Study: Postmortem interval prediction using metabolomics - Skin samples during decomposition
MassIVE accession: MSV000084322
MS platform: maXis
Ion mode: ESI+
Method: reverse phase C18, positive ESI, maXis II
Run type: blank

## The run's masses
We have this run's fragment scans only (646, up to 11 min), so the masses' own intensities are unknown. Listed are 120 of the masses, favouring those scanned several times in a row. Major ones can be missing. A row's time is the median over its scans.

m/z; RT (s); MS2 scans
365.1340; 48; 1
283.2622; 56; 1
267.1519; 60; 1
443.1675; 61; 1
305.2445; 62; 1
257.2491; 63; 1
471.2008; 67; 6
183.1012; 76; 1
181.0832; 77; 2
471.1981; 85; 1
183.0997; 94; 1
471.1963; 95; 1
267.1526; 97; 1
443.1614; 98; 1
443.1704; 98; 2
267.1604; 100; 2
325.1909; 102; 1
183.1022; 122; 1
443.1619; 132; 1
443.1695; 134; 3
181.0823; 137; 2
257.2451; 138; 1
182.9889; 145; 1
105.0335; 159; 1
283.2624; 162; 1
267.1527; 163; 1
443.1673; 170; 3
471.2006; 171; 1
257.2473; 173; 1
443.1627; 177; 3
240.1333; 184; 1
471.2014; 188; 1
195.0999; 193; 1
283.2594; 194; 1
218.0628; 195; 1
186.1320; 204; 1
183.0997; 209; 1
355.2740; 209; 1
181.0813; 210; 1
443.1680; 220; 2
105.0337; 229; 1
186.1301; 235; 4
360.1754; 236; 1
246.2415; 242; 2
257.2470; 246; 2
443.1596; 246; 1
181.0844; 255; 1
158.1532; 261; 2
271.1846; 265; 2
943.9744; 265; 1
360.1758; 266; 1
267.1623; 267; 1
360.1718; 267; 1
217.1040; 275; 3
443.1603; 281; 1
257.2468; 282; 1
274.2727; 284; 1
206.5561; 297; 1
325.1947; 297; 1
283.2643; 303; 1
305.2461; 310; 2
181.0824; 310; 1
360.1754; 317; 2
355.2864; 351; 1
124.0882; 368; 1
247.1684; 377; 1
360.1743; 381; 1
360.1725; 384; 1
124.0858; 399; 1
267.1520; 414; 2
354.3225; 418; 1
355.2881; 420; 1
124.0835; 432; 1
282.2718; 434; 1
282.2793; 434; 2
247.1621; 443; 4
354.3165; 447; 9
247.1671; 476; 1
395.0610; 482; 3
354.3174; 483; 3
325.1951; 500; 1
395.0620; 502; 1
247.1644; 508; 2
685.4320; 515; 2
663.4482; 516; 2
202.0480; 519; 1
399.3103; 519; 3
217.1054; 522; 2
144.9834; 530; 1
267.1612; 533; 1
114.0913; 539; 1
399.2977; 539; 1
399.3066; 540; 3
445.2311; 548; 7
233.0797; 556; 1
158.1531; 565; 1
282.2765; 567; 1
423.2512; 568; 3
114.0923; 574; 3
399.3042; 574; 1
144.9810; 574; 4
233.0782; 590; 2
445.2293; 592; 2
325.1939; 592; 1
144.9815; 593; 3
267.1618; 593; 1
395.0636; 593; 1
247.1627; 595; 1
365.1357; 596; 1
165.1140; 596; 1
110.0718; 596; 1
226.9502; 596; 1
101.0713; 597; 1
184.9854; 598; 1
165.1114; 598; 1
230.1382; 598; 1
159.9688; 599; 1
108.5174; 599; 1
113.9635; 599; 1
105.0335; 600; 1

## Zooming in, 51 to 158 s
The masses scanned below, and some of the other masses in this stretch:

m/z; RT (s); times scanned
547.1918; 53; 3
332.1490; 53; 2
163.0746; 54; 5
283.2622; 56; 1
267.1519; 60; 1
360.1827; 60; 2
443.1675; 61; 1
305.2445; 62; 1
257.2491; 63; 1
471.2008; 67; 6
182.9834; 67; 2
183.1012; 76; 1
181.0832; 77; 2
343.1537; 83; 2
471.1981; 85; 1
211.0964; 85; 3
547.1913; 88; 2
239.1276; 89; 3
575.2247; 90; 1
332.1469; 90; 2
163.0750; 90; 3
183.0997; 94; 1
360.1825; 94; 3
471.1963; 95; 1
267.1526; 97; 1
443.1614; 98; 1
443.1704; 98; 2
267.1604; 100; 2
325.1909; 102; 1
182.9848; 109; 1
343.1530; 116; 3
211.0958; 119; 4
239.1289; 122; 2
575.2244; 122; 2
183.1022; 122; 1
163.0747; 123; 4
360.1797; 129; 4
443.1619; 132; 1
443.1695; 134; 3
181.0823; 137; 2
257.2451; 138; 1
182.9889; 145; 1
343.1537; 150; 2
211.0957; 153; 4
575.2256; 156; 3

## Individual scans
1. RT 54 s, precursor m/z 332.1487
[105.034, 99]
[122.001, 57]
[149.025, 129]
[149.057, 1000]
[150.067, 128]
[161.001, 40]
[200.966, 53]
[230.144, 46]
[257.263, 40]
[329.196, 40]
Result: Composition C18H22NO5+; not identified further. A better scan would help confirm this. Much of the strong signal is not assigned to this ion.

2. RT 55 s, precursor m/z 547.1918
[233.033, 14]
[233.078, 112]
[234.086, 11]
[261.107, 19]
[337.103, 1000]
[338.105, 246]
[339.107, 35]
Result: Formula candidates: C26H31N2O11+ 0.10. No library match.

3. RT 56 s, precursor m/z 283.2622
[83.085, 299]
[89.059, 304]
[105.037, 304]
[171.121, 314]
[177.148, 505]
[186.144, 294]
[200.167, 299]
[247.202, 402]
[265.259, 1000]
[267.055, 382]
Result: Composition C18H35O2+; not identified further. A better scan would help confirm this. Much of the strong signal is not assigned to this ion.

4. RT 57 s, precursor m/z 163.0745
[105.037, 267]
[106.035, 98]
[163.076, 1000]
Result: Best ion formula, uncertain: C10H11O2+. A better scan would help confirm this.

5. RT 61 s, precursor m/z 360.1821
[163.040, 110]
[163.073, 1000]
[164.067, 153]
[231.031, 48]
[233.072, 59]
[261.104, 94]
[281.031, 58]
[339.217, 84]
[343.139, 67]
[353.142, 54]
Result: Best ion formula, uncertain: C20H26NO5+. A better scan would help confirm this. Much of the strong signal is not assigned to this ion.

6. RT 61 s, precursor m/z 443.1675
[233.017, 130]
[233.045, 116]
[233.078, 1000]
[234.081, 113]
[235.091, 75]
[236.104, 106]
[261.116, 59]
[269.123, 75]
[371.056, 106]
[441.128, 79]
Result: Composition C22H28NaO8+; not identified further. A better scan would help confirm this.
Peak formulas, by exact mass:
- 269.123 C10H21O8+
- 233.078 C11H14NaO4+

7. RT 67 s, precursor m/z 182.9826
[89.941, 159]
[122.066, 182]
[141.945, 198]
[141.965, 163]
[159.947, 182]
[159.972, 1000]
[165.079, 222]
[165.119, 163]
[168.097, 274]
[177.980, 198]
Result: Reads as inorganic or metal-containing ion. A better scan would help confirm this.

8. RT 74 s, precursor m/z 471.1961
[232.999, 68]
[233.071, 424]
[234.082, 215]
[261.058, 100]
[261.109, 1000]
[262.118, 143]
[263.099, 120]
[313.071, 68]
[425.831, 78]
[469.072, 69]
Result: Likely formula C24H32O8 ([M+Na]+, ion C24H32NaO8+). A better scan would help confirm this.
Peak formulas, by exact mass:
- 313.071 C15H14NaO6+
- 261.109 C13H18NaO4+

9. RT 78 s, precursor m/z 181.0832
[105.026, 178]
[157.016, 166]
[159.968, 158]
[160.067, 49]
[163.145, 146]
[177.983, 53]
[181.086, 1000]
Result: Best ion formula, uncertain: C10H13O3+. A better scan would help confirm this.

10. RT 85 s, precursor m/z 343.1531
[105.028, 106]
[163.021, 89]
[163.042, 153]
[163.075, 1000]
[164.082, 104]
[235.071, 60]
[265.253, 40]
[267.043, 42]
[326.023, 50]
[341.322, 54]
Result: Likely Di(propylene glycol) dibenzoate, CC(COCC(C)OC(=O)c1ccccc1)OC(=O)c1ccccc1 or a close isomer (C20H22O5, [M+H]+). Class: Benzene and substituted derivatives. A better scan would help confirm this.
Ranked candidates for C20H22O5 [M+H]+:
- 0.39 Di(propylene glycol) dibenzoate, CC(COCC(C)OC(=O)c1ccccc1)OC(=O)c1ccccc1
- 0.09 2-(2-benzoyloxypropoxy)propyl benzoate, CC(COC(=O)c1ccccc1)OCC(C)OC(=O)c1ccccc1
- 0.08 3-(3-benzoyloxypropoxy)propyl benzoate, O=C(OCCCOCCCOC(=O)c1ccccc1)c1ccccc1
- 0.07 2-(1-benzoyloxypropan-2-yloxy)propyl benzoate, CC(COC(=O)c1ccccc1)OC(C)COC(=O)c1ccccc1
- 0.37 other
Peak formulas, by exact mass:
- 163.075 C10H11O2+

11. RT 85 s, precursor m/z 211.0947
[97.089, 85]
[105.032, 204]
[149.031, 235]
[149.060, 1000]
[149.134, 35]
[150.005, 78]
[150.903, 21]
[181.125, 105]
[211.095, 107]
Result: [M+H]+ of C11H14O4; best candidate, uncertain: 2-(2-Hydroxyethoxy)ethyl benzoate, O=C(OCCOCCO)c1ccccc1.
Ranked candidates for C11H14O4 [M+H]+:
- 0.63 2-(2-Hydroxyethoxy)ethyl benzoate, O=C(OCCOCCO)c1ccccc1
- 0.37 other
Peak formulas, by exact mass:
- 211.095 C11H15O4+ (precursor)
- 149.060 C9H9O2+ loss of C2H6O2
- 105.032 C7H5O+

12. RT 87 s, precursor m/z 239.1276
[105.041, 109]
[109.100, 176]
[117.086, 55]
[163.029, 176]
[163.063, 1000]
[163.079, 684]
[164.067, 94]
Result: Composition C13H19O4+; not identified further. A better scan would help confirm this. Much of the strong signal is not assigned to this ion.

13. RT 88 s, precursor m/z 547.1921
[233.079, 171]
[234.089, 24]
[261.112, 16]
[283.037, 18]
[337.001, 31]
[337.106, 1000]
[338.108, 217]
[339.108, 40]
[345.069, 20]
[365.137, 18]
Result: Formula candidates: C26H31N2O11+ 0.10. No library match.

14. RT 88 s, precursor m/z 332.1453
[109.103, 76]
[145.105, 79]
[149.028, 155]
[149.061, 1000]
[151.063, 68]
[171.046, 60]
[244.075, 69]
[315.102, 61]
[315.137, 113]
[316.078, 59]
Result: Composition C18H22NO5+; not identified further. A better scan would help confirm this.
Peak formulas, by exact mass:
- 244.075 C17H10NO+
- 149.061 C9H9O2+

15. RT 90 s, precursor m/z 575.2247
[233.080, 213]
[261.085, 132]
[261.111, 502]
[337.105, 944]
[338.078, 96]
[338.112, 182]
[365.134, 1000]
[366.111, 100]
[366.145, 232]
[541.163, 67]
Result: Likely formula C31H36O9 ([M+Na]+, ion C31H36NaO9+).
Peak formulas, by exact mass:
- 365.134 C20H22NaO5+

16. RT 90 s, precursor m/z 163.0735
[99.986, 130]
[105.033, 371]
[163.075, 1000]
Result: Likely formula C10H10O2 ([M+H]+, ion C10H11O2+). A better scan would help confirm this.
Ranked candidates for C10H10O2 [M+H]+:
- 0.11 Allyl benzoate, C=CCOC(=O)c1ccccc1
- 0.06 Benzoylacetone, CC(=O)CC(=O)c1ccccc1
- 0.03 [6-(2-methoxyethenyl)cyclohexa-2,4-dien-1-ylidene]methanone, COC=CC1C=CC=CC1=C=O
- 0.80 other
Peak formulas, by exact mass:
- 163.075 C10H11O2+ (precursor)
- 105.033 C7H5O+ loss of C3H6O

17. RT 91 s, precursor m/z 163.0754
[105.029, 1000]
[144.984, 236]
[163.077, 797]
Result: Composition C10H11O2+; not identified further. A better scan would help confirm this. Much of the strong signal is not assigned to this ion.

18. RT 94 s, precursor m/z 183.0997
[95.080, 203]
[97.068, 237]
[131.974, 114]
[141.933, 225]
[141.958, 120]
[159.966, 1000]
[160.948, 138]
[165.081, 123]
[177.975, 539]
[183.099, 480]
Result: Reads as inorganic or metal-containing ion.

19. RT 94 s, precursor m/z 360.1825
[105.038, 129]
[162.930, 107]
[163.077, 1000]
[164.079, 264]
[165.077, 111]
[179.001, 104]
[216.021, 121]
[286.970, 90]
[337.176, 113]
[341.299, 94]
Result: Likely Di(propylene glycol) dibenzoate, CC(COCC(C)OC(=O)c1ccccc1)OC(=O)c1ccccc1 or a close isomer (C20H22O5, [M+NH4]+). Class: Benzene and substituted derivatives. A better scan would help confirm this.
Ranked candidates for C20H22O5 [M+NH4]+:
- 0.46 Di(propylene glycol) dibenzoate, CC(COCC(C)OC(=O)c1ccccc1)OC(=O)c1ccccc1
- 0.19 2-(2-benzoyloxypropoxy)propyl benzoate, CC(COC(=O)c1ccccc1)OCC(C)OC(=O)c1ccccc1
- 0.09 2-(1-benzoyloxypropan-2-yloxy)propyl benzoate, CC(COC(=O)c1ccccc1)OC(C)COC(=O)c1ccccc1
- 0.08 3-(3-benzoyloxypropoxy)propyl benzoate, O=C(OCCCOCCCOC(=O)c1ccccc1)c1ccccc1
- 0.18 other
Peak formulas, by exact mass:
- 165.077 C6H13O5+
- 163.077 C10H11O2+

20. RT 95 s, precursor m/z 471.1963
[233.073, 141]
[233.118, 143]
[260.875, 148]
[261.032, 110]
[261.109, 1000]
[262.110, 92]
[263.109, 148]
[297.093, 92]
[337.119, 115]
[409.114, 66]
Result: Likely formula C24H32O8 ([M+Na]+, ion C24H32NaO8+).
Peak formulas, by exact mass:
- 297.093 C12H18NaO7+
- 263.109 C9H20NaO7+
- 261.109 C13H18NaO4+

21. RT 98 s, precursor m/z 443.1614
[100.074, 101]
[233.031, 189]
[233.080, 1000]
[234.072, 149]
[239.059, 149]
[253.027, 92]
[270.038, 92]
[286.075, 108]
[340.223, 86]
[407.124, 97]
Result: Best ion formula, uncertain: C22H28NaO8+. A better scan would help confirm this.
Ranked candidates for C11H14O4 [2M+Na]+:
- 0.13 Methylxanthoxylin, COc1cc(OC)c(C(C)=O)c(O)c1C
- 0.87 other
Peak formulas, by exact mass:
- 233.031 C8H9O8+

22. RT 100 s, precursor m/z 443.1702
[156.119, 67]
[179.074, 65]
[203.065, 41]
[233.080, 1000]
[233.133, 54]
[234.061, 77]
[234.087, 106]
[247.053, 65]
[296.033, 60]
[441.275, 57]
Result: Best ion formula, uncertain: C22H28NaO8+. A better scan would help confirm this.

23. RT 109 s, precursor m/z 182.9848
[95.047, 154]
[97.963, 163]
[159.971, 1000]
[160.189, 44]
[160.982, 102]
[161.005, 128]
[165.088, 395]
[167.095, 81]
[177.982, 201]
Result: Reads as inorganic or metal-containing ion. A better scan would help confirm this.

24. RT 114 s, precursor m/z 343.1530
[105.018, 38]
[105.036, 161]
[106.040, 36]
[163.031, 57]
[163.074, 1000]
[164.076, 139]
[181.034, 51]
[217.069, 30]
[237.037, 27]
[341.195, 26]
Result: [M+H]+ of C20H22O5; best candidate, uncertain: Di(propylene glycol) dibenzoate, CC(COCC(C)OC(=O)c1ccccc1)OC(=O)c1ccccc1. A better scan would help confirm this.
Ranked candidates for C20H22O5 [M+H]+:
- 0.58 Di(propylene glycol) dibenzoate, CC(COCC(C)OC(=O)c1ccccc1)OC(=O)c1ccccc1
- 0.06 2-(2-benzoyloxypropoxy)propyl benzoate, CC(COC(=O)c1ccccc1)OCC(C)OC(=O)c1ccccc1
- 0.05 3-(3-benzoyloxypropoxy)propyl benzoate, O=C(OCCCOCCCOC(=O)c1ccccc1)c1ccccc1
- 0.31 other
Peak formulas, by exact mass:
- 163.074 C10H11O2+

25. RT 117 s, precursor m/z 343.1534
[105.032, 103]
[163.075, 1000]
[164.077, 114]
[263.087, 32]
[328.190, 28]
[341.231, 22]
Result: [M+H]+ of C20H22O5; best candidate, uncertain: Di(propylene glycol) dibenzoate, CC(COCC(C)OC(=O)c1ccccc1)OC(=O)c1ccccc1. Class: Benzene and substituted derivatives.
Ranked candidates for C20H22O5 [M+H]+:
- 0.61 Di(propylene glycol) dibenzoate, CC(COCC(C)OC(=O)c1ccccc1)OC(=O)c1ccccc1
- 0.11 2-(2-benzoyloxypropoxy)propyl benzoate, CC(COC(=O)c1ccccc1)OCC(C)OC(=O)c1ccccc1
- 0.10 3-(3-benzoyloxypropoxy)propyl benzoate, O=C(OCCCOCCCOC(=O)c1ccccc1)c1ccccc1
- 0.09 2-(1-benzoyloxypropan-2-yloxy)propyl benzoate, CC(COC(=O)c1ccccc1)OC(C)COC(=O)c1ccccc1
- 0.09 other
Peak formulas, by exact mass:
- 163.075 C10H11O2+
- 105.032 C7H5O+

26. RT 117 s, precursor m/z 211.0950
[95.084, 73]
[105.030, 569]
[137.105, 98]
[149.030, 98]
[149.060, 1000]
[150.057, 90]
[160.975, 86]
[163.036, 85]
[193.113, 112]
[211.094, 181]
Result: [M+H]+ of C11H14O4, probably 2-(2-Hydroxyethoxy)ethyl benzoate, O=C(OCCOCCO)c1ccccc1. Class: Benzene and substituted derivatives. A better scan would help confirm this.
Ranked candidates for C11H14O4 [M+H]+:
- 0.76 2-(2-Hydroxyethoxy)ethyl benzoate, O=C(OCCOCCO)c1ccccc1
- 0.24 other
Peak formulas, by exact mass:
- 211.094 C11H15O4+ (precursor)
- 149.060 C9H9O2+ (*CCOC(=O)c1ccccc1)

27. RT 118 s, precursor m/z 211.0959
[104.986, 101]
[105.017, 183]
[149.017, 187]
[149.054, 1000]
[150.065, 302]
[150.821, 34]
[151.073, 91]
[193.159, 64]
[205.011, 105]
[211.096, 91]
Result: Composition C11H15O4+; not identified further. A better scan would help confirm this. Much of the strong signal is not assigned to this ion.

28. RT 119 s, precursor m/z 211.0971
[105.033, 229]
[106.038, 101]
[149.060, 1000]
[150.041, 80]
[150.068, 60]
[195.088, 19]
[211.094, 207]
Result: [M+H]+ of C11H14O4, probably 2-(2-Hydroxyethoxy)ethyl benzoate, O=C(OCCOCCO)c1ccccc1. Class: Benzene and substituted derivatives.
Ranked candidates for C11H14O4 [M+H]+:
- 0.75 2-(2-Hydroxyethoxy)ethyl benzoate, O=C(OCCOCCO)c1ccccc1
- 0.25 other
Peak formulas, by exact mass:
- 149.060 C9H9O2+ (*CCOC(=O)c1ccccc1)
- 105.033 C7H5O+ benzoyl

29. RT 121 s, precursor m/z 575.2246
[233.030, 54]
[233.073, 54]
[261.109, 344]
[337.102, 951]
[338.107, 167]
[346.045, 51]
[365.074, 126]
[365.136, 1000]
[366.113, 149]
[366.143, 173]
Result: Likely formula C31H36O9 ([M+Na]+, ion C31H36NaO9+).
Peak formulas, by exact mass:
- 337.102 C18H18NaO5+
- 261.109 C13H18NaO4+
- 233.030 C8H9O8+

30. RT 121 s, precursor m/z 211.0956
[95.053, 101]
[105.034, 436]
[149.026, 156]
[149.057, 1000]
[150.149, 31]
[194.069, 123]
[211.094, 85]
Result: Composition C11H15O4+; not identified further. A better scan would help confirm this. Much of the strong signal is not assigned to this ion.

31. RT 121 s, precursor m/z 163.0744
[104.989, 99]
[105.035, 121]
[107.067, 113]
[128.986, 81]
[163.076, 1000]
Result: Composition C10H11O2+; not identified further. A better scan would help confirm this.

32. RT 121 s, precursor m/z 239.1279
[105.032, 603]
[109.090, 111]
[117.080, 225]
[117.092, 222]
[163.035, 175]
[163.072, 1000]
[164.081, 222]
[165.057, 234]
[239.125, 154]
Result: Composition C13H19O4+; not identified further. A better scan would help confirm this. Much of the strong signal is not assigned to this ion.

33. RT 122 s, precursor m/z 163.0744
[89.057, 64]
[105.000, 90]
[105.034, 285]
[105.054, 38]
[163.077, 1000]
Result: Composition C10H11O2+; not identified further. A better scan would help confirm this.
Ranked candidates:
- 0.27 Benzoylacetone, CC(=O)CC(=O)c1ccccc1 as [M+H]+
- 0.18 Allyl benzoate, C=CCOC(=O)c1ccccc1 as [M+H]+
- 0.05 3-hydroxypropyl benzoate, O=C(OCCCO)c1ccccc1 as [M+H-H2O]+
- 0.50 other
Peak formulas, by exact mass:
- 105.034 C7H5O+ loss of C3H6O

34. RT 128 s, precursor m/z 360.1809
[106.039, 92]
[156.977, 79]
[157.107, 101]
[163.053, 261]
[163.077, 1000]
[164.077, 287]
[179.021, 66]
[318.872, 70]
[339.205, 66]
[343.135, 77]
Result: [M+NH4]+ of C20H22O5; best candidate, uncertain: Di(propylene glycol) dibenzoate, CC(COCC(C)OC(=O)c1ccccc1)OC(=O)c1ccccc1. A better scan would help confirm this.
Ranked candidates for C20H22O5 [M+NH4]+:
- 0.56 Di(propylene glycol) dibenzoate, CC(COCC(C)OC(=O)c1ccccc1)OC(=O)c1ccccc1
- 0.09 3-(3-benzoyloxypropoxy)propyl benzoate, O=C(OCCCOCCCOC(=O)c1ccccc1)c1ccccc1
- 0.09 2-(2-benzoyloxypropoxy)propyl benzoate, CC(COC(=O)c1ccccc1)OCC(C)OC(=O)c1ccccc1
- 0.26 other
Peak formulas, by exact mass:
- 163.077 C10H11O2+
- 163.053 C13H7+

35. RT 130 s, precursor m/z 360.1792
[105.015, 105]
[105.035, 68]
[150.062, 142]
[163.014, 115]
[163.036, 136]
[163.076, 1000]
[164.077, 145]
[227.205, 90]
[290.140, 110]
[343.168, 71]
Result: Likely Di(propylene glycol) dibenzoate, CC(COCC(C)OC(=O)c1ccccc1)OC(=O)c1ccccc1 or a close isomer (C20H22O5, [M+NH4]+). Class: Benzene and substituted derivatives. A better scan would help confirm this.
Ranked candidates for C20H22O5 [M+NH4]+:
- 0.46 Di(propylene glycol) dibenzoate, CC(COCC(C)OC(=O)c1ccccc1)OC(=O)c1ccccc1
- 0.19 2-(2-benzoyloxypropoxy)propyl benzoate, CC(COC(=O)c1ccccc1)OCC(C)OC(=O)c1ccccc1
- 0.09 2-(1-benzoyloxypropan-2-yloxy)propyl benzoate, CC(COC(=O)c1ccccc1)OC(C)COC(=O)c1ccccc1
- 0.08 3-(3-benzoyloxypropoxy)propyl benzoate, O=C(OCCCOCCCOC(=O)c1ccccc1)c1ccccc1
- 0.18 other
Peak formulas, by exact mass:
- 290.140 C16H20NO4+ loss of C4H6O
- 163.076 C10H11O2+
- 105.035 C7H5O+

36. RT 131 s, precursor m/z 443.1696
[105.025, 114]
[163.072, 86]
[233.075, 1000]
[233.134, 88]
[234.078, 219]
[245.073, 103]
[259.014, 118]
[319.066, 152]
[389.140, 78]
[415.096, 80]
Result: Composition C22H28NaO8+; not identified further. A better scan would help confirm this. Much of the strong signal is not assigned to this ion.

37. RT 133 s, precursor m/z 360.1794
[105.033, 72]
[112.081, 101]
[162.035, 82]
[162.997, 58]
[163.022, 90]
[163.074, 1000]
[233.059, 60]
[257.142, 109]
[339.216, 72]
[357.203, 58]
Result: [M+NH4]+ of C20H22O5; best candidate, uncertain: Di(propylene glycol) dibenzoate, CC(COCC(C)OC(=O)c1ccccc1)OC(=O)c1ccccc1. A better scan would help confirm this.
Ranked candidates for C20H22O5 [M+NH4]+:
- 0.56 Di(propylene glycol) dibenzoate, CC(COCC(C)OC(=O)c1ccccc1)OC(=O)c1ccccc1
- 0.09 3-(3-benzoyloxypropoxy)propyl benzoate, O=C(OCCCOCCCOC(=O)c1ccccc1)c1ccccc1
- 0.09 2-(2-benzoyloxypropoxy)propyl benzoate, CC(COC(=O)c1ccccc1)OCC(C)OC(=O)c1ccccc1
- 0.26 other
Peak formulas, by exact mass:
- 163.074 C10H11O2+
- 105.033 C7H5O+

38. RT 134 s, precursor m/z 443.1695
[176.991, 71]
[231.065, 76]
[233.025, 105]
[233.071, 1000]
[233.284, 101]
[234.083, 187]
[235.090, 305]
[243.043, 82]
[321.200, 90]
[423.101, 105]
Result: Composition C22H28NaO8+; not identified further. A better scan would help confirm this. Much of the strong signal is not assigned to this ion.

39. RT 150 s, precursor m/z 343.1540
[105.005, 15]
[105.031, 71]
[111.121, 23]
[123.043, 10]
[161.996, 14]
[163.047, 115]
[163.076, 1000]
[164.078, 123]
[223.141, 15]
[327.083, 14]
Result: [M+H]+ of C20H22O5, probably Di(propylene glycol) dibenzoate, CC(COCC(C)OC(=O)c1ccccc1)OC(=O)c1ccccc1. A better scan would help confirm this.
Ranked candidates for C20H22O5 [M+H]+:
- 0.78 Di(propylene glycol) dibenzoate, CC(COCC(C)OC(=O)c1ccccc1)OC(=O)c1ccccc1
- 0.04 3-(3-benzoyloxypropoxy)propyl benzoate, O=C(OCCCOCCCOC(=O)c1ccccc1)c1ccccc1
- 0.03 2-(2-benzoyloxypropoxy)propyl benzoate, CC(COC(=O)c1ccccc1)OCC(C)OC(=O)c1ccccc1
- 0.15 other
Peak formulas, by exact mass:
- 163.076 C10H11O2+ (*CC(C)OC(=O)c1ccccc1)

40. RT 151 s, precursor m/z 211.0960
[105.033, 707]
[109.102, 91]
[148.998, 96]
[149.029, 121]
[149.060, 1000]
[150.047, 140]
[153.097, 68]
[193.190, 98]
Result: [M+H]+ of C11H14O4, probably 2-(2-Hydroxyethoxy)ethyl benzoate, O=C(OCCOCCO)c1ccccc1. Class: Benzene and substituted derivatives.
Ranked candidates for C11H14O4 [M+H]+:
- 0.80 2-(2-Hydroxyethoxy)ethyl benzoate, O=C(OCCOCCO)c1ccccc1
- 0.20 other
Peak formulas, by exact mass:
- 149.060 C9H9O2+ (*CCOC(=O)c1ccccc1)
- 109.102 C8H13+
- 105.033 C7H5O+ benzoyl

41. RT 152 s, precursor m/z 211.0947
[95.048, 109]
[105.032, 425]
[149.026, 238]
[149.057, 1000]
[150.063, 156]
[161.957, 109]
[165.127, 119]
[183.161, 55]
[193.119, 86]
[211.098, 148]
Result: Composition C11H15O4+; not identified further. A better scan would help confirm this. Much of the strong signal is not assigned to this ion.

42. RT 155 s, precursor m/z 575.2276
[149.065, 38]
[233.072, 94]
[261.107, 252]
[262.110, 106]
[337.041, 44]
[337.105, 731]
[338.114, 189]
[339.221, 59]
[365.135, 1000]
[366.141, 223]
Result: Likely formula C31H36O9 ([M+Na]+, ion C31H36NaO9+).
Peak formulas, by exact mass:
- 261.107 C13H18NaO4+

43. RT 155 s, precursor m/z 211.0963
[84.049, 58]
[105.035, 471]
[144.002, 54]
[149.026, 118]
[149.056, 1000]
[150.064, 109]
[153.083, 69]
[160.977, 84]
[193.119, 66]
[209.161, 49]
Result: Composition C11H15O4+; not identified further. A better scan would help confirm this. Much of the strong signal is not assigned to this ion.

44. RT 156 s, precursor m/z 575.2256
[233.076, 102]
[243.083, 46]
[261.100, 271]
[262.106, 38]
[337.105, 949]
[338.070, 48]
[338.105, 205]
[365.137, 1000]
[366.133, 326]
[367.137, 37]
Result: Likely formula C31H36O9 ([M+Na]+, ion C31H36NaO9+).
Peak formulas, by exact mass:
- 261.100 C11H17O7+

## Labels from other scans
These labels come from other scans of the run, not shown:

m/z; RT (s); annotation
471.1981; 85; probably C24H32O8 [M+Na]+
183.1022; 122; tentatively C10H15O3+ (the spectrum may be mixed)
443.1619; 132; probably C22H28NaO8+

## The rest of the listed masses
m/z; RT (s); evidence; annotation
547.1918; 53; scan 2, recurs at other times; not assigned (perhaps background, or a peak's tail)
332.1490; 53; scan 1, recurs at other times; probably C18H22NO5+ (the spectrum may be mixed) (perhaps background, or a peak's tail)
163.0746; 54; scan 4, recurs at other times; tentatively C10H11O2+ (perhaps background, or a peak's tail)
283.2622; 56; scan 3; probably C18H35O2+ (the spectrum may be mixed)
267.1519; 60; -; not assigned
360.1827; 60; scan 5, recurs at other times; tentatively C20H26NO5+ (the spectrum may be mixed) (perhaps background, or a peak's tail)
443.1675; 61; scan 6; probably C22H28NaO8+
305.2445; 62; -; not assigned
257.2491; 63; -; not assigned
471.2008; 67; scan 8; probably C24H32O8 [M+Na]+
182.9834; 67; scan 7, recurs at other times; probably an inorganic or metal-containing ion (perhaps background, or a peak's tail)
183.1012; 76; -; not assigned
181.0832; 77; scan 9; tentatively C10H13O3+
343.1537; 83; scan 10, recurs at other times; likely Di(propylene glycol) dibenzoate or an isomer, C20H22O5 [M+H]+, usually a lab contaminant (perhaps background, or a peak's tail)
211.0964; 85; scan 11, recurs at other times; tentatively 2-(2-Hydroxyethoxy)ethyl benzoate, C11H14O4 [M+H]+, usually a lab contaminant (perhaps background, or a peak's tail)
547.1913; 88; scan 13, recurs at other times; not assigned (perhaps background, or a peak's tail)
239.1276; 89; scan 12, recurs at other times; probably C13H19O4+ (the spectrum may be mixed) (perhaps background, or a peak's tail)
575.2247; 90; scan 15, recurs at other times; probably C31H36O9 [M+Na]+ (perhaps background, or a peak's tail)
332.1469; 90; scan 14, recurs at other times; probably C18H22NO5+ (perhaps background, or a peak's tail)
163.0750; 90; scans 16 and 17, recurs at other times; probably C10H10O2 [M+H]+ (perhaps background, or a peak's tail)
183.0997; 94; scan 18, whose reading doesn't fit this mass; not assigned
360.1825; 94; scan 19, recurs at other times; likely Di(propylene glycol) dibenzoate or an isomer, C20H22O5 [M+NH4]+, usually a lab contaminant (perhaps background, or a peak's tail)
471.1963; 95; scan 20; probably C24H32O8 [M+Na]+
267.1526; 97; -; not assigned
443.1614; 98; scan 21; tentatively C22H28NaO8+
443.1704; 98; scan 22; tentatively C22H28NaO8+
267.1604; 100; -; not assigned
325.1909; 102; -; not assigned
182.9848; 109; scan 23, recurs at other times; probably an inorganic or metal-containing ion (perhaps background, or a peak's tail)
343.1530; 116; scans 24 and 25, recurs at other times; tentatively Di(propylene glycol) dibenzoate, C20H22O5 [M+H]+, usually a lab contaminant (perhaps background, or a peak's tail)
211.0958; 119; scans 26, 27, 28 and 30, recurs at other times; likely 2-(2-Hydroxyethoxy)ethyl benzoate, C11H14O4 [M+H]+, usually a lab contaminant (perhaps background, or a peak's tail)
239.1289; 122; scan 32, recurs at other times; probably C13H19O4+ (the spectrum may be mixed) (perhaps background, or a peak's tail)
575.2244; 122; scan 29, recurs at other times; probably C31H36O9 [M+Na]+ (perhaps background, or a peak's tail)
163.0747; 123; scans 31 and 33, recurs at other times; probably C10H11O2+ (perhaps background, or a peak's tail)
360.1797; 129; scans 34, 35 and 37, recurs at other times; likely Di(propylene glycol) dibenzoate or an isomer, C20H22O5 [M+NH4]+, usually a lab contaminant (perhaps background, or a peak's tail)
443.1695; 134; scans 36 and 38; probably C22H28NaO8+ (the spectrum may be mixed)
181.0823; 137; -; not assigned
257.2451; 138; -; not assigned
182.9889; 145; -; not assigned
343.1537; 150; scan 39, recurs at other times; likely Di(propylene glycol) dibenzoate, C20H22O5 [M+H]+, usually a lab contaminant (perhaps background, or a peak's tail)
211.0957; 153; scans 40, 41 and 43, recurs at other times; likely 2-(2-Hydroxyethoxy)ethyl benzoate, C11H14O4 [M+H]+, usually a lab contaminant (perhaps background, or a peak's tail)
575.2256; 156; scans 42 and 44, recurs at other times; probably C31H36O9 [M+Na]+ (perhaps background, or a peak's tail)